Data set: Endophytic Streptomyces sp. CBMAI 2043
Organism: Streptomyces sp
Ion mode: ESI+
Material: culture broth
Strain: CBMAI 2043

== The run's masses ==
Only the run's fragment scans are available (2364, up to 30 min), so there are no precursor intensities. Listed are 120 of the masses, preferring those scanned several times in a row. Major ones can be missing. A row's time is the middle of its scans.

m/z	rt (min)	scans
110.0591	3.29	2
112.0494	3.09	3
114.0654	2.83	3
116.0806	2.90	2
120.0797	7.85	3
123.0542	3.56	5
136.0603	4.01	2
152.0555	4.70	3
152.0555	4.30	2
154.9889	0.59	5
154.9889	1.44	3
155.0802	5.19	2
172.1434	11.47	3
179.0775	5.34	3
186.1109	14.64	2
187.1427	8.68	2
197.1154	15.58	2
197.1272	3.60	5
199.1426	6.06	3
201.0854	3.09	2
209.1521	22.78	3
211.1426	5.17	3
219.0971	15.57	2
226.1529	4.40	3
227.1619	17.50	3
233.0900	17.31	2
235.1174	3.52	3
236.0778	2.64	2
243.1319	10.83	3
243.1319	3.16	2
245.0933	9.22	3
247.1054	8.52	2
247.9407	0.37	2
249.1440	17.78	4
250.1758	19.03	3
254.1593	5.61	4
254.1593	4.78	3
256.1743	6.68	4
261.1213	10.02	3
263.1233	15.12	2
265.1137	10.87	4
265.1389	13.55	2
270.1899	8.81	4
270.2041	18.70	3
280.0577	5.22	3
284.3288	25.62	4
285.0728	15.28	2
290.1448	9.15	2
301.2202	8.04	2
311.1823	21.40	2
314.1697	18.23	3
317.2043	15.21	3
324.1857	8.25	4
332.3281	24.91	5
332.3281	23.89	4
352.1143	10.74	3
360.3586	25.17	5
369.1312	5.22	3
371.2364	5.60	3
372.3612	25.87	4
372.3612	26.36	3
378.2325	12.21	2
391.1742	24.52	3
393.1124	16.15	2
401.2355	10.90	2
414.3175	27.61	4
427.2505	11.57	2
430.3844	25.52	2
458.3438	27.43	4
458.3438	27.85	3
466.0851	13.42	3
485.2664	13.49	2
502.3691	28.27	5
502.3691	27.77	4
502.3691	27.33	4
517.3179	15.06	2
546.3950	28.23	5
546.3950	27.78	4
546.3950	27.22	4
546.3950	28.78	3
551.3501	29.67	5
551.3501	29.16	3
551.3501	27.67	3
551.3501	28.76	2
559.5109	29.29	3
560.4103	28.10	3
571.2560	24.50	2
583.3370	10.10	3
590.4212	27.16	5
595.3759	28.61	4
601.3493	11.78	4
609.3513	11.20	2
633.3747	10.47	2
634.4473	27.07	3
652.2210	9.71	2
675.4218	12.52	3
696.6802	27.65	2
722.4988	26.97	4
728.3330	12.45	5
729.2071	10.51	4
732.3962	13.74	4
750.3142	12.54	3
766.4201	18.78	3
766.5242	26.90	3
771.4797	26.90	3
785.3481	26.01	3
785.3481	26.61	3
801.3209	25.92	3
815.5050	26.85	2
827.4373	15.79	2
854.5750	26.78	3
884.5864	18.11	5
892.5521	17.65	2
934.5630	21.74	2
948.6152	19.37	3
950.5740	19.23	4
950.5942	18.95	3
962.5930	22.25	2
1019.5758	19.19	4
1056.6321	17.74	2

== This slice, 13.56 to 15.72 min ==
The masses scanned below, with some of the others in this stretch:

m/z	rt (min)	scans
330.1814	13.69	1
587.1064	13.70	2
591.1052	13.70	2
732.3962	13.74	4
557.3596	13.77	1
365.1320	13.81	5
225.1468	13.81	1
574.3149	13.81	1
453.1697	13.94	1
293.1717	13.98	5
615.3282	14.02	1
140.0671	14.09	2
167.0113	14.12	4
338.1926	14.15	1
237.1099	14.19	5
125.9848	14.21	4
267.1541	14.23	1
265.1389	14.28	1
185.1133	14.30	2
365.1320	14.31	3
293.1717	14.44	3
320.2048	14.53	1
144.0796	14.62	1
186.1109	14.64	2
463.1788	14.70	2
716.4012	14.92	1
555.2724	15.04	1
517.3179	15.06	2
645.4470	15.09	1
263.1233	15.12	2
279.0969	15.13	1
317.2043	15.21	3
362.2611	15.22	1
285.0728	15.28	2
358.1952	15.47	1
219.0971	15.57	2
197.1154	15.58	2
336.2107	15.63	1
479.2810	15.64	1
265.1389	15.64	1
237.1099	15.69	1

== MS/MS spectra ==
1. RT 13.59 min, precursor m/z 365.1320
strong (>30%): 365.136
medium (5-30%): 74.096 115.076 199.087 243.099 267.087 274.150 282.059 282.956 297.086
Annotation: Fragments with one fitting formula: 115.076 C6H11O2+, 74.096 C4H12N+.

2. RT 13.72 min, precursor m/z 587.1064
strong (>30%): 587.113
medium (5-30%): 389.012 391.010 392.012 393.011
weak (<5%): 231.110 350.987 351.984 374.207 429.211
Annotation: Not annotated.

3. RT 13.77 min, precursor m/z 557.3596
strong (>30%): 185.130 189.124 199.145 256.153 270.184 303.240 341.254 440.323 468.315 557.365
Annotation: Unassigned.

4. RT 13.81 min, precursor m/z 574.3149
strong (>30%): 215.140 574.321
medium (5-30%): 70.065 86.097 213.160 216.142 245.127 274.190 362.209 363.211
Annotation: Fragments with one fitting formula: 86.097 C5H12N+, 70.065 C4H8N+.

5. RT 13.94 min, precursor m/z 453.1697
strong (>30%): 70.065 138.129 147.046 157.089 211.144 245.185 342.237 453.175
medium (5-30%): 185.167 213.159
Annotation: Fragments with one fitting formula: 70.065 C4H8N+.

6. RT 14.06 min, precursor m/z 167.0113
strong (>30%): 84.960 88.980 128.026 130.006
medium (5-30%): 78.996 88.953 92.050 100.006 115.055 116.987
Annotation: Unknown.

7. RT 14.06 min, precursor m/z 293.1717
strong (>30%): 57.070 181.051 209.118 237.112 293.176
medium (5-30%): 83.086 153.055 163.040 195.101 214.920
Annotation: Losses from the precursor: C4H8 to 237.112. Fragments with one fitting formula: 83.086 C6H11+, 57.070 C4H9+.

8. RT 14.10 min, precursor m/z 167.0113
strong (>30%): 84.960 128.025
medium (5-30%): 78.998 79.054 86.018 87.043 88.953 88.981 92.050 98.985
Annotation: Unassigned.

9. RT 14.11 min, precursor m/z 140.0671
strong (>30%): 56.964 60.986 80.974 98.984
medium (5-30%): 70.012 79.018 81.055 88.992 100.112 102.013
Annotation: Unassigned.

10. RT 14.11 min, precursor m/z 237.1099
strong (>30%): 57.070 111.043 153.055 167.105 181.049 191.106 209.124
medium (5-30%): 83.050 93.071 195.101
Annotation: Losses from the precursor: C2H2O to 195.101, CH2O2 to 191.106, C4H8 to 181.049. Assigned ions: 195.101 C11H15O3+, 191.106 C12H15O2+, 153.055 C8H9O3+, 111.043 C6H7O2+, 57.070 C4H9+. Composition C13H17O4+; not identified further.

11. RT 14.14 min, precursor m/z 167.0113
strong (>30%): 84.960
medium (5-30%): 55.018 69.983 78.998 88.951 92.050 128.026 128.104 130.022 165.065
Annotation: Fragments with one fitting formula: 55.018 C3H3O+.

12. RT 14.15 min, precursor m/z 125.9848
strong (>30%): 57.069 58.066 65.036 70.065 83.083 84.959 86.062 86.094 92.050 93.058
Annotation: Unknown.

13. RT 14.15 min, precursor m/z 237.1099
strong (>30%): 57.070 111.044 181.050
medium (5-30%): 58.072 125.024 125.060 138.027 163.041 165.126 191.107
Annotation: Fragment formulas: 181.050 C9H9O4+, 111.044 C6H7O2+, 57.070 C4H9+. Composition C13H17O4+; not identified further.

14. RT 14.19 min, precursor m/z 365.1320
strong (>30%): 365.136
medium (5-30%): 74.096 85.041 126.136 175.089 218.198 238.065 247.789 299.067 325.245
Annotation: Fragments with one fitting formula: 74.096 C4H12N+.

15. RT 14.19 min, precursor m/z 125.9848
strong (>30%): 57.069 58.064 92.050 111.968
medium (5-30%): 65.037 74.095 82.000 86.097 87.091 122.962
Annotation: No confident match or formula.

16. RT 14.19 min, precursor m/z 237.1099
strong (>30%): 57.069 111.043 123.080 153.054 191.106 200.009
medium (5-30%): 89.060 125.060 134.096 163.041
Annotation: Losses from the precursor: CH2O2 to 191.106. Assigned ions: 125.060 C7H9O2+, 123.080 C8H11O+, 89.060 C4H9O2+, 57.069 C4H9+. C13H17O4+; most likely C13H16O4 as [M+H]+. No structure assigned.

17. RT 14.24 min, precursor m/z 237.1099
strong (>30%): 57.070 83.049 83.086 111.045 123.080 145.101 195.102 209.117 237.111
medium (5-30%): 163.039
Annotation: Losses from the precursor: CO to 209.117, C2H2O to 195.102. Fragments with one fitting formula: 145.101 C11H13+, 111.045 C6H7O2+, 83.086 C6H11+, 57.070 C4H9+.

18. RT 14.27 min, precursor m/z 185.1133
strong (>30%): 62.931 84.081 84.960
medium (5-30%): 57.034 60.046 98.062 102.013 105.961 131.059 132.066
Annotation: No confident match or formula.

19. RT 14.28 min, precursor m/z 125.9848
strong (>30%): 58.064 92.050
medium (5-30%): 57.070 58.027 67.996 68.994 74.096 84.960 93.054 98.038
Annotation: Unassigned.

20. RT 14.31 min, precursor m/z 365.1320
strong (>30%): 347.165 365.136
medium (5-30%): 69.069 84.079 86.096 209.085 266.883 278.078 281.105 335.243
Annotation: Fragments with one fitting formula: 86.096 C5H12N+.

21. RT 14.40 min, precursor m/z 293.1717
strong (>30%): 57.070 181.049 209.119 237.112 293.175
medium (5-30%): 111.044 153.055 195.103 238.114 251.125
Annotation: Losses from the precursor: C4H8 to 237.112. Tentative formulas, best first: C17H25O4+, score 0.67. If right, neutral C17H24O4, [M+H]+. Under C17H25O4+: peaks explained: 237.112 C13H17O4+, 181.049 C9H9O4+, 57.070 C4H9+.

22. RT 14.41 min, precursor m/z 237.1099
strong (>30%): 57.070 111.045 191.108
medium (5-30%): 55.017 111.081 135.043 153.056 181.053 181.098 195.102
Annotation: Fragments: 153.056 C8H9O3+, 111.081 C7H11O+, 111.045 C6H7O2+, 57.070 C4H9+. Composition C13H17O4+; not identified further.

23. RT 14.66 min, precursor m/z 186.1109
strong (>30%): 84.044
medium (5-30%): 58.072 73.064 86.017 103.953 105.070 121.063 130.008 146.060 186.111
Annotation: Assigned product ions: 105.070 C8H9+, 84.044 C4H6NO+, 73.064 C4H9O+. C9H16NO3+; most likely C9H15NO3 as [M+H]+. No structure assigned.

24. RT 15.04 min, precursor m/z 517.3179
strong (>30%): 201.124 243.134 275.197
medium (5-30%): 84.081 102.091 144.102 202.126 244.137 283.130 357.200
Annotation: Assigned ions: 275.197 C13H27N2O4+, 243.134 C11H19N2O4+, 201.124 C9H17N2O3+. C24H45N4O8+; most likely C24H44N4O8 as [M+H]+. No structure assigned.

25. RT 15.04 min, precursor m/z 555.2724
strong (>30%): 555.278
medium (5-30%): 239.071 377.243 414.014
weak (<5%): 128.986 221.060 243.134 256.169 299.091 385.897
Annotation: Comes out with scan 24, and the two masses fit one molecule, C24H44N4O8, as [M+H]+ there and [M+K]+ here. From this scan alone: No annotation.

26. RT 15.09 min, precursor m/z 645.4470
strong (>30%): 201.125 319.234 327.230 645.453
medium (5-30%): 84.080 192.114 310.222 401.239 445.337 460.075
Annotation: C31H61N6O8+; most likely C31H60N6O8 as [M+H]+. No structure assigned.
Structure candidates for C31H60N6O8 [M+H]+, most likely first:
  CC(C)CCCCC(=O)N(O)CCCCCNC(=O)CCC(=O)N(O)CCCCCNC(=O)CCC(=O)N(O)CCCCCN (in silico): 0.08
  CCCCCCCC(=O)N(O)CCCCCNC(=O)CCC(=O)N(O)CCCCCNC(=O)CCC(=O)N(O)CCCCCN (in silico): 0.04
  not listed: 0.88

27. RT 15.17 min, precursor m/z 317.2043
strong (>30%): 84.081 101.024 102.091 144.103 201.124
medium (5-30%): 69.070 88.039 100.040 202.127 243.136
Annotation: Assigned ions: 201.124 C9H17N2O3+, 102.091 C5H12NO+, 101.024 C4H5O3+. C15H29N2O5+; most likely C15H28N2O5 as [M+H]+. No structure assigned.

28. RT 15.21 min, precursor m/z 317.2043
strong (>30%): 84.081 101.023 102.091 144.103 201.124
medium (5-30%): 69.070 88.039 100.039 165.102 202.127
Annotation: C15H29N2O5+; most likely C15H28N2O5 as [M+H]+. No structure assigned.

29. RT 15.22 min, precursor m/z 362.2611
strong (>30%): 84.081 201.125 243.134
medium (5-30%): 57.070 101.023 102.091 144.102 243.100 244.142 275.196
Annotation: Fragments with one fitting formula: 101.023 C4H5O3+, 84.081 C5H10N+, 57.070 C4H9+.

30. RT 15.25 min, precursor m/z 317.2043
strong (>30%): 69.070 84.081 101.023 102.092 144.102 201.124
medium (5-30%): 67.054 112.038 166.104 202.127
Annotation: Assigned product ions: 201.124 C9H17N2O3+, 102.092 C5H12NO+. C15H29N2O5+; most likely C15H28N2O5 as [M+H]+. No structure assigned. Class: Fatty Acyls.

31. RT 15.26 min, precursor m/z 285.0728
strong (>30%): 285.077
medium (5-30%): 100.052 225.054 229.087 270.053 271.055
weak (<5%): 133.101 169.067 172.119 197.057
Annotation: C16H13O5+; most likely C16H12O5 as [M+H]+. No structure assigned.
Structure candidates for C16H12O5 [M+H]+, most likely first:
  biochanin A, COc1ccc(-c2coc3cc(O)cc(O)c3c2=O)cc1: 0.08
  Prunetin, COc1cc(O)c2c(=O)c(-c3ccc(O)cc3)coc2c1: 0.07
  Glycitein, COc1cc2c(=O)c(-c3ccc(O)cc3)coc2cc1O: 0.06
  not listed: 0.79

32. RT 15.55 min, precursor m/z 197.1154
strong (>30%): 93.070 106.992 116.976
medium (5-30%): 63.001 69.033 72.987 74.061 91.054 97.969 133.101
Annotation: Assigned product ions: 93.070 C7H9+, 69.033 C4H5O+. C11H17O3+; most likely C11H16O3 as [M+H]+. No structure assigned.
Structure candidates for C11H16O3 [M+H]+, most likely first:
  Loliolide, CC1(C)CC(O)CC2(C)OC(=O)C=C12: 0.10
  not listed: 0.90

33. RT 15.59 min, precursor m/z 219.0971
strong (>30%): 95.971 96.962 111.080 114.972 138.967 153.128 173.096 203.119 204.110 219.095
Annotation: Elutes with scan 32, and together they fit one molecule, C11H16O3, as [M+H]+ there and [M+Na]+ here. Without that clue: Unknown.

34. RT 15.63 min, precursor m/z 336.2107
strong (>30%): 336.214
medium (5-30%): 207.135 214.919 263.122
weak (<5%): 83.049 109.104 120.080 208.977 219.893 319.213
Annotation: Fragments with one fitting formula: 120.080 C8H10N+.

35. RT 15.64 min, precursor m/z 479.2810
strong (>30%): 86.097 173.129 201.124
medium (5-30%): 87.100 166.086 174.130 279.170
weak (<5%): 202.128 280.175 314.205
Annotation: Assigned product ions: 201.124 C9H17N2O3+, 173.129 C8H17N2O2+, 86.097 C5H12N+. C24H39N4O6+; most likely C24H38N4O6 as [M+H]+. No structure assigned.
Structure candidates for C24H38N4O6 [M+H]+, most likely first:
  CCC(C)C(NC(=O)C(NC(=O)C(N)C(C)O)C(C)C)C(=O)NC(Cc1ccccc1)C(=O)O (in silico): 0.14
  CC(C)CC(NC(=O)C(NC(=O)C(N)C(C)O)C(C)C)C(=O)NC(Cc1ccccc1)C(=O)O (in silico): 0.05
  not listed: 0.81

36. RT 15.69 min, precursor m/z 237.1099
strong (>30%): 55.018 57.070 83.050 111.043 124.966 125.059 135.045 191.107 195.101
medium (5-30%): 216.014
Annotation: Fragments: 111.043 C6H7O2+, 57.070 C4H9+, 55.018 C3H3O+. Composition C13H17O4+; not identified further.

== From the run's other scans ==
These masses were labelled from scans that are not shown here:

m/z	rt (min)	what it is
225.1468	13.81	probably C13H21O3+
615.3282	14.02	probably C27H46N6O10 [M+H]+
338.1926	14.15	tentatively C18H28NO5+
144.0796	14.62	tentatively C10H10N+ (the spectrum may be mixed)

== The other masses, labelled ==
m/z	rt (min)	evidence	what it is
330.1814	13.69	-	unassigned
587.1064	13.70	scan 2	unassigned
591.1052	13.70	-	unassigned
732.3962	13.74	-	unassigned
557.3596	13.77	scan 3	unassigned
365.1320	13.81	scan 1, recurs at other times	unassigned (perhaps background, or a peak's tail)
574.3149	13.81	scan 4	unassigned
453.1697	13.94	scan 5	unassigned
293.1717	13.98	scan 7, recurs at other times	unassigned (perhaps background, or a peak's tail)
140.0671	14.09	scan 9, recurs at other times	unassigned (perhaps background, or a peak's tail)
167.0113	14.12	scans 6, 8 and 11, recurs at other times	unassigned (perhaps background, or a peak's tail)
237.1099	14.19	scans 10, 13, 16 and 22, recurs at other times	probably C13H16O4 [M+H]+ (perhaps background, or a peak's tail)
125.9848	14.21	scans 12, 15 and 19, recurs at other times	unassigned (perhaps background, or a peak's tail)
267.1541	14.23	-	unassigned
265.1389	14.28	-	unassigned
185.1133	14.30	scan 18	unassigned
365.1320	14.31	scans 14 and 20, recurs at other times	unassigned (perhaps background, or a peak's tail)
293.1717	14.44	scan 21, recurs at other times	unassigned (perhaps background, or a peak's tail)
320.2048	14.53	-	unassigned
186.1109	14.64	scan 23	probably C9H15NO3 [M+H]+
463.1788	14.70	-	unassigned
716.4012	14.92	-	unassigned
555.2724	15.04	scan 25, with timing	probably [M+K]+ of the molecule that gives 517.3179 (C24H44N4O8)
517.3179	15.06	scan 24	probably C24H44N4O8 [M+H]+
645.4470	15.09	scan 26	probably C31H60N6O8 [M+H]+
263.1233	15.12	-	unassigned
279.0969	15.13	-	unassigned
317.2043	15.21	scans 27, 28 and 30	probably C15H28N2O5 [M+H]+
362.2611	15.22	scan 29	unassigned
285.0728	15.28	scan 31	probably C16H12O5 [M+H]+
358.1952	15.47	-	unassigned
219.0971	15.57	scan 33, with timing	probably [M+Na]+ of the molecule that gives 197.1154 (C11H16O3)
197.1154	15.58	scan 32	probably C11H16O3 [M+H]+
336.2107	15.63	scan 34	unassigned
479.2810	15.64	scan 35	probably C24H38N4O6 [M+H]+
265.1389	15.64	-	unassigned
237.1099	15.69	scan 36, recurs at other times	C13H17O4+ (perhaps background, or a peak's tail)

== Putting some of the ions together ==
- At 15.06 min, 2 masses probably come from one molecule, C24H44N4O8: 517.3179 [M+H]+ and 555.2724 [M+K]+.
- At 15.58 min, 2 masses probably come from one molecule, C11H16O3: 197.1154 [M+H]+ and 219.0971 [M+Na]+.